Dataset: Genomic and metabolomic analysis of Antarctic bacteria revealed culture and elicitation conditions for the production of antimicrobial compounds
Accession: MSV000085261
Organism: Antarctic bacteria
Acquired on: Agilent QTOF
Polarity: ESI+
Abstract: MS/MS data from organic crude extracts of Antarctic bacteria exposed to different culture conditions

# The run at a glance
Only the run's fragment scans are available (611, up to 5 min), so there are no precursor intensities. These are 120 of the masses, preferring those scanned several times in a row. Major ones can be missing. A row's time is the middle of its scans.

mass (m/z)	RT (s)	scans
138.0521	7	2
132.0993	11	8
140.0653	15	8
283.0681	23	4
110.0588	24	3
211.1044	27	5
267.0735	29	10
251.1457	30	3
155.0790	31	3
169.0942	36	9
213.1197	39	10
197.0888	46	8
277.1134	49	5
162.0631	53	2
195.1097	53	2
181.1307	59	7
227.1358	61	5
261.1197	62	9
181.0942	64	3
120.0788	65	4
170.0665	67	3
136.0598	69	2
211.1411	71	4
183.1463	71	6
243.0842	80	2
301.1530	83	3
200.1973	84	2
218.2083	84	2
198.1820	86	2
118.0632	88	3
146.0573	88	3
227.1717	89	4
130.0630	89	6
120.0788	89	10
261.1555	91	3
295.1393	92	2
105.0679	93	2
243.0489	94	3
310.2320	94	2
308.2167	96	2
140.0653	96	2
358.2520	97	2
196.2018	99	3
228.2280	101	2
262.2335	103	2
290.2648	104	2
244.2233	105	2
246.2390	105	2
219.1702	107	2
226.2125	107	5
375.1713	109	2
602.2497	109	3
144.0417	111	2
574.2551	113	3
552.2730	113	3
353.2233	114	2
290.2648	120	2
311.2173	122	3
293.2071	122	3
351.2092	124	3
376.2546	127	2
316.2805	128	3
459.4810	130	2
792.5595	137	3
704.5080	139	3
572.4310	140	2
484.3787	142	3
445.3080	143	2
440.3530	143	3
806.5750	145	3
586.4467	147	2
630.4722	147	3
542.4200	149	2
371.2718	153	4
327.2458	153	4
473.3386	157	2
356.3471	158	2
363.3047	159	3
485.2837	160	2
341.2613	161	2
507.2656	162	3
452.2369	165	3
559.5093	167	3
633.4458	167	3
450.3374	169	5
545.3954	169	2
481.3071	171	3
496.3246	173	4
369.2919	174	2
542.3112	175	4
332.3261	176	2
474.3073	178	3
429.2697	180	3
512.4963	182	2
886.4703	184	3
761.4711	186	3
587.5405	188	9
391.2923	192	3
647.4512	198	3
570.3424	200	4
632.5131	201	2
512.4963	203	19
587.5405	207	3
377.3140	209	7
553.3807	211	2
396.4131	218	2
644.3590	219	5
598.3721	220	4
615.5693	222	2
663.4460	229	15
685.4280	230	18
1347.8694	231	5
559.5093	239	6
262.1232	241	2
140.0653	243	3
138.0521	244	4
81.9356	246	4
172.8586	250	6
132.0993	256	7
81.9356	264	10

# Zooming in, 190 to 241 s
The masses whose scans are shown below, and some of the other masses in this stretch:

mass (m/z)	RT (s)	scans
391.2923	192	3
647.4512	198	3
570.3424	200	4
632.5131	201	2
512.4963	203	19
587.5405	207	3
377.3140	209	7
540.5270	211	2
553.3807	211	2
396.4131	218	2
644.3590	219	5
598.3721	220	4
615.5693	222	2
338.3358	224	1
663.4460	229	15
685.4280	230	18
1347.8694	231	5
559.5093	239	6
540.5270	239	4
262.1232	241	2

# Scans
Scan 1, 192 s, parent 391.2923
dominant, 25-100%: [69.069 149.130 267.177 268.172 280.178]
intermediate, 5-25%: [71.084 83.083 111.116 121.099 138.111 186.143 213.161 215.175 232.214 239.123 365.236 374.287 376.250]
Ion formula probably C26H40NaO+. This ion alone may not settle the call. Confidence 0.69.
Peak assignments:
- 69.069: C5H9+
- 111.116: C8H15+

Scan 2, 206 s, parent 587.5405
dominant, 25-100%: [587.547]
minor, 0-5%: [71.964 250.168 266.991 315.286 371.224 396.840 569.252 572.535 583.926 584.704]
Ion formula probably C36H72N2NaO2+. This ion alone may not settle the call.

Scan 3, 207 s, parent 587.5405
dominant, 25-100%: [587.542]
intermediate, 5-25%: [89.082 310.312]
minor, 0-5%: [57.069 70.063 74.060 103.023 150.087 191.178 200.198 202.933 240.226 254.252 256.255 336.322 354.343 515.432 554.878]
Ion formula probably C36H72N2NaO2+. This ion alone may not settle the call.

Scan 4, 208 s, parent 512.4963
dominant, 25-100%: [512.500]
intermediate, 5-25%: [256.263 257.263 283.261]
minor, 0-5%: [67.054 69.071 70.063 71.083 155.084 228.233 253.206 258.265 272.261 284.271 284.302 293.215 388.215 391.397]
Ion formula probably C32H66NO3+. A better scan would help confirm this. Confidence 0.70.
Peak assignments:
- 67.054: C5H7+
- 69.071: C5H9+
- 228.233: C14H30NO+
- 256.263: C16H34NO+
- 283.261: C18H35O2+
- 512.500: precursor

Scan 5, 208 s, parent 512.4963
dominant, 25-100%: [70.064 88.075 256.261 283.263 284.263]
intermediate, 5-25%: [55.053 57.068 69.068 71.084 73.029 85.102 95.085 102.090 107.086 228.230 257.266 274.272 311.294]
By mass alone: 107.086 C8H11+, 95.085 C7H11+, 88.075 C4H10NO+, 85.102 C6H13+, 73.029 C3H5O2+, 71.084 C5H11+, 70.064 C4H8N+, 57.068 C4H9+, 55.053 C4H7+. No confident formula. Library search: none.

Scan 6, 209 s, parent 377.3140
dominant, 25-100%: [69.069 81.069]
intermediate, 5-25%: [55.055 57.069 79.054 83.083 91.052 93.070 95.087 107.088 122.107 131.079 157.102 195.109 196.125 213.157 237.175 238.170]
By mass alone: 95.087 C7H11+, 93.070 C7H9+, 69.069 C5H9+, 57.069 C4H9+, 55.055 C4H7+. Tentative formulas, best first: C23H41N2O2+ 0.38. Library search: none.

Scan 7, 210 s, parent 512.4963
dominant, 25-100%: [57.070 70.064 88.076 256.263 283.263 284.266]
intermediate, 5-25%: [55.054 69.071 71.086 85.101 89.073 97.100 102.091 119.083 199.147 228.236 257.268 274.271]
Ion formula probably C32H66NO3+. A better scan would help confirm this. Confidence 0.52.
Peak assignments:
- 55.054: C4H7+
- 57.070: C4H9+
- 70.064: C4H8N+
- 71.086: C5H11+
- 85.101: C6H13+
- 88.076: C4H10NO+
- 97.100: C7H13+
- 102.091: C5H12NO+
- 256.263: C16H34NO+
- 274.271: C16H36NO2+
- 283.263: C18H35O2+

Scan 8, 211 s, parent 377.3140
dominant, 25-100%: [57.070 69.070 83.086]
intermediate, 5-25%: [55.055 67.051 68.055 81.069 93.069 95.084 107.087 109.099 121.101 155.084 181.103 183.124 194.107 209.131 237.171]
By mass alone: 83.086 C6H11+, 69.070 C5H9+, 57.070 C4H9+, 55.055 C4H7+. Tentative formulas, best first: C23H41N2O2+ 0.42. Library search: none.

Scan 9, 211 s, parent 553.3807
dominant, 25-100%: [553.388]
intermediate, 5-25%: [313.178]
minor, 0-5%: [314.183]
[M+Na]+ of C33H54O5; a weak lead is vitamin e succinate, Cc1c(C)c2c(c(C)c1OC(=O)CCC(=O)O)CCC(C)(CCCC(C)CCCC(C)CCCC(C)C)O2 or something close to it. Confidence 0.61. Likely class: Prenol lipids. A better scan would help confirm this.

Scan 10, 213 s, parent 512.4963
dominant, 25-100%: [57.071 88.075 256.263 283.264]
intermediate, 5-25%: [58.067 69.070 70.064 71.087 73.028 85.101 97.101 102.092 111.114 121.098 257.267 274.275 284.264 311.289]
Ion formula probably C32H66NO3+. A better scan would help confirm this. Confidence 0.60.
Peak assignments:
- 57.071: C4H9+
- 69.070: C5H9+
- 70.064: C4H8N+
- 73.028: C3H5O2+
- 85.101: C6H13+
- 88.075: C4H10NO+
- 97.101: C7H13+
- 102.092: C5H12NO+
- 256.263: C16H34NO+
- 274.275: C16H36NO2+
- 283.264: C18H35O2+

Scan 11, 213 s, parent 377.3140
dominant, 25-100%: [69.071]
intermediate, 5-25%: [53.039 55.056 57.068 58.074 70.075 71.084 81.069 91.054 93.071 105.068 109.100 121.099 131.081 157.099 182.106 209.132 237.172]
By mass alone: 93.071 C7H9+, 91.054 C7H7+, 71.084 C5H11+, 69.071 C5H9+, 57.068 C4H9+, 53.039 C4H5+. Tentative formulas, best first: C23H41N2O2+ 0.48. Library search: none.

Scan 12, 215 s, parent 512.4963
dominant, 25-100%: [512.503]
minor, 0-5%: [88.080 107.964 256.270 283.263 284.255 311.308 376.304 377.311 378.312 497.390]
Ion formula C32H66NO3+; adduct and structure open. A better scan would help confirm this.

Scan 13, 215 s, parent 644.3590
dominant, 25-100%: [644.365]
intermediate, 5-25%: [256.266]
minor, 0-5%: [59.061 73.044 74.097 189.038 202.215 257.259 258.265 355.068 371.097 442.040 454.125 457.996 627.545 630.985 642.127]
By mass alone: 74.097 C4H12N+, 59.061 C2H7N2+. No confident formula. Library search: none.

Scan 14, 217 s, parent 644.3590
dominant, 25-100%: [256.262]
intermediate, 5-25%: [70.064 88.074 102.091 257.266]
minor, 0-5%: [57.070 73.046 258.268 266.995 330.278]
By mass alone: 88.074 C4H10NO+, 70.064 C4H8N+. No confident formula. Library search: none.

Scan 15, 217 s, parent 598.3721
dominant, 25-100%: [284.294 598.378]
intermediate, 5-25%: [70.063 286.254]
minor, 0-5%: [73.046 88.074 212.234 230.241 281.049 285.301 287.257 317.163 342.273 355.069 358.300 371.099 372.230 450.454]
By mass alone: 88.074 C4H10NO+, 70.063 C4H8N+. No confident formula. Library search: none.

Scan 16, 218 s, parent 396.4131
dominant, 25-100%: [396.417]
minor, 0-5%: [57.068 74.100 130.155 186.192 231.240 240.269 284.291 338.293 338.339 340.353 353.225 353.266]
Precursor loses C4H8 to 340.353. By mass alone: 57.068 C4H9+. No confident formula. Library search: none.

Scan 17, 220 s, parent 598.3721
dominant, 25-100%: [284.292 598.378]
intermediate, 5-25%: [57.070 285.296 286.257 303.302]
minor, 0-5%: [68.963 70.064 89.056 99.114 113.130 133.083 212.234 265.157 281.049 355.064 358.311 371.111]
By mass alone: 70.064 C4H8N+, 57.070 C4H9+. No confident formula. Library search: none.

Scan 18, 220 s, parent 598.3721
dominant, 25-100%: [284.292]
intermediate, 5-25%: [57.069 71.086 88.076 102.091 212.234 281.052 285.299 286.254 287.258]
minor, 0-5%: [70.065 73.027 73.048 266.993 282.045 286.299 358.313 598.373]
By mass alone: 88.076 C4H10NO+, 71.086 C5H11+, 57.069 C4H9+. No confident formula. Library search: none.

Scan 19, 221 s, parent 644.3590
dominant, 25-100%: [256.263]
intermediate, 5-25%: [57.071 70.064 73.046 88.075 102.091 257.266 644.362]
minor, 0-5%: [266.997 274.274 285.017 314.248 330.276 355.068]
By mass alone: 88.075 C4H10NO+, 70.064 C4H8N+, 57.071 C4H9+. No confident formula. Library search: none.

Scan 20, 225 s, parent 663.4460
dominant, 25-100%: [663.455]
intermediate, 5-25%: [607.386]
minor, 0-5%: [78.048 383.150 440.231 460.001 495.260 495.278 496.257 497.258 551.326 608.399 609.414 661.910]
Ion C42H64O4P+, likely [M+H]+ of C42H63O4P; structure open. A better scan would help confirm this. Confidence 0.77.
Possible structures for C42H63O4P [M+H]+ (probability):
- Tris(2,4-di-tert-butylphenyl)phosphate, CC(C)(C)c1ccc(OP(=O)(Oc2ccc(C(C)(C)C)cc2C(C)(C)C)Oc2ccc(C(C)(C)C)cc2C(C)(C)C)c(C(C)(C)C)c1, p=0.13
- tris(2,6-ditert-butylphenyl) phosphate, CC(C)(C)c1cccc(C(C)(C)C)c1OP(=O)(Oc1c(C(C)(C)C)cccc1C(C)(C)C)Oc1c(C(C)(C)C)cccc1C(C)(C)C, p=0.03
- none of these, p=0.84
Peak assignments:
- 495.260: C30H40O4P+
- 551.326: C34H48O4P+
- 607.386: C38H56O4P+ loss of C4H8
- 663.455: precursor

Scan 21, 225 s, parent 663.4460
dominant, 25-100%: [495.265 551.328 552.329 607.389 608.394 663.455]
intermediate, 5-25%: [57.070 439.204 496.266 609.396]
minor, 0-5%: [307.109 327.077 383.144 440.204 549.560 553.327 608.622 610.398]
[M+H]+ of C42H63O4P, probably Tris(2,4-di-tert-butylphenyl)phosphate, CC(C)(C)c1ccc(OP(=O)(Oc2ccc(C(C)(C)C)cc2C(C)(C)C)Oc2ccc(C(C)(C)C)cc2C(C)(C)C)c(C(C)(C)C)c1. Confidence 0.88. Likely class: Organic phosphoric acids and derivatives.
Possible structures for C42H63O4P [M+H]+ (probability):
- Tris(2,4-di-tert-butylphenyl)phosphate, CC(C)(C)c1ccc(OP(=O)(Oc2ccc(C(C)(C)C)cc2C(C)(C)C)Oc2ccc(C(C)(C)C)cc2C(C)(C)C)c(C(C)(C)C)c1, p=0.88
- none of these, p=0.12
Peak assignments:
- 57.070: C4H9+
- 439.204: C26H32O4P+
- 495.265: C30H40O4P+
- 551.328: C34H48O4P+
- 607.389: C38H56O4P+ loss of C4H8
- 663.455: precursor

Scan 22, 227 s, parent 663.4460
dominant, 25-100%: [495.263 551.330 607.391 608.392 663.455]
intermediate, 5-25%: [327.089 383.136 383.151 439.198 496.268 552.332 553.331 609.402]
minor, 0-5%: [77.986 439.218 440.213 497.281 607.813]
[M+H]+ of C42H63O4P, probably Tris(2,4-di-tert-butylphenyl)phosphate, CC(C)(C)c1ccc(OP(=O)(Oc2ccc(C(C)(C)C)cc2C(C)(C)C)Oc2ccc(C(C)(C)C)cc2C(C)(C)C)c(C(C)(C)C)c1. Confidence 0.88. Likely class: Organic phosphoric acids and derivatives.
Possible structures for C42H63O4P [M+H]+ (probability):
- Tris(2,4-di-tert-butylphenyl)phosphate, CC(C)(C)c1ccc(OP(=O)(Oc2ccc(C(C)(C)C)cc2C(C)(C)C)Oc2ccc(C(C)(C)C)cc2C(C)(C)C)c(C(C)(C)C)c1, p=0.88
- none of these, p=0.12
Peak assignments:
- 383.136: C22H24O4P+
- 439.198: C26H32O4P+
- 495.263: C30H40O4P+
- 551.330: C34H48O4P+
- 607.391: C38H56O4P+ loss of C4H8
- 609.402: C38H58O4P+ loss of C4H6
- 663.455: precursor

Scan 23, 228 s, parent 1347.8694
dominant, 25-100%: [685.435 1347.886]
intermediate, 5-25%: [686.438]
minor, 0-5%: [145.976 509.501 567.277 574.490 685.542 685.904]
Elutes with scan 21, and together they fit one molecule, C42H63O4P, as [M+H]+ there and [2M+Na]+ here. So this ion is probably C84H126NaO8P2+.

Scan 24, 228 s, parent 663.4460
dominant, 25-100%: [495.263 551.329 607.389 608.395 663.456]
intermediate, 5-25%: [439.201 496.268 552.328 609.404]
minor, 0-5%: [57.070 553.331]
[M+H]+ of C42H63O4P, probably Tris(2,4-di-tert-butylphenyl)phosphate, CC(C)(C)c1ccc(OP(=O)(Oc2ccc(C(C)(C)C)cc2C(C)(C)C)Oc2ccc(C(C)(C)C)cc2C(C)(C)C)c(C(C)(C)C)c1. Confidence 0.88. Likely class: Organic phosphoric acids and derivatives.
Possible structures for C42H63O4P [M+H]+ (probability):
- Tris(2,4-di-tert-butylphenyl)phosphate, CC(C)(C)c1ccc(OP(=O)(Oc2ccc(C(C)(C)C)cc2C(C)(C)C)Oc2ccc(C(C)(C)C)cc2C(C)(C)C)c(C(C)(C)C)c1, p=0.88
- none of these, p=0.12
Peak assignments:
- 439.201: C26H32O4P+
- 495.263: C30H40O4P+
- 551.329: C34H48O4P+
- 607.389: C38H56O4P+ loss of C4H8
- 609.404: C38H58O4P+ loss of C4H6
- 663.456: precursor

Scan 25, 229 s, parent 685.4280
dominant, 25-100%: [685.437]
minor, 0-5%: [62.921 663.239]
Elutes with scan 21, and the two masses fit one molecule, C42H63O4P, as [M+H]+ there and [M+Na]+ here. So this ion is probably C42H63NaO4P+.

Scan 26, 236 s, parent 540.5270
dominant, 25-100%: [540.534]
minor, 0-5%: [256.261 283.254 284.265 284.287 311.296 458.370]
Ion formula probably C34H70NO3+. A better scan would help confirm this. Confidence 0.84.
Peak assignments:
- 256.261: C16H34NO+
- 311.296: C20H39O2+
- 540.534: precursor

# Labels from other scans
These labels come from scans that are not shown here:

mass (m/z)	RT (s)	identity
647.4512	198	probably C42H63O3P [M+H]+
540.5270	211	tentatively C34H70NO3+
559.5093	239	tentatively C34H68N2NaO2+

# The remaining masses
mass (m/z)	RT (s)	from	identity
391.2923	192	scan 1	tentatively C26H40NaO+
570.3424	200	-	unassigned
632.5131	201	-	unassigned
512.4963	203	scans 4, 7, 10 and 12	tentatively C32H66NO3+
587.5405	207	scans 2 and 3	tentatively C36H72N2NaO2+
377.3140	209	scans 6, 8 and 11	unassigned
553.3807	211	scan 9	tentatively vitamin e succinate or an isomer, C33H54O5 [M+Na]+
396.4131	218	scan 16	unassigned
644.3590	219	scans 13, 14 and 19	unassigned
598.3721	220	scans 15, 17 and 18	unassigned
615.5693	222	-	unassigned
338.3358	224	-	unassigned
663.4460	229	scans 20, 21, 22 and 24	likely Tris(2,4-di-tert-butylphenyl)phosphate, C42H63O4P [M+H]+, usually a lab contaminant
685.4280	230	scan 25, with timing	probably [M+Na]+ of the molecule that gives 663.4460 (likely Tris(2,4-di-tert-butylphenyl)phosphate), usually a lab contaminant
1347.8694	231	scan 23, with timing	probably [2M+Na]+ of the molecule that gives 663.4460 (likely Tris(2,4-di-tert-butylphenyl)phosphate), usually a lab contaminant
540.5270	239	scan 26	tentatively C34H70NO3+
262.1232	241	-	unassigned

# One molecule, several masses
- At 229 s, 3 masses probably come from one molecule, likely Tris(2,4-di-tert-butylphenyl)phosphate (C42H63O4P), usually a lab contaminant: 663.4460 [M+H]+, 685.4280 [M+Na]+ and 1347.8694 [2M+Na]+.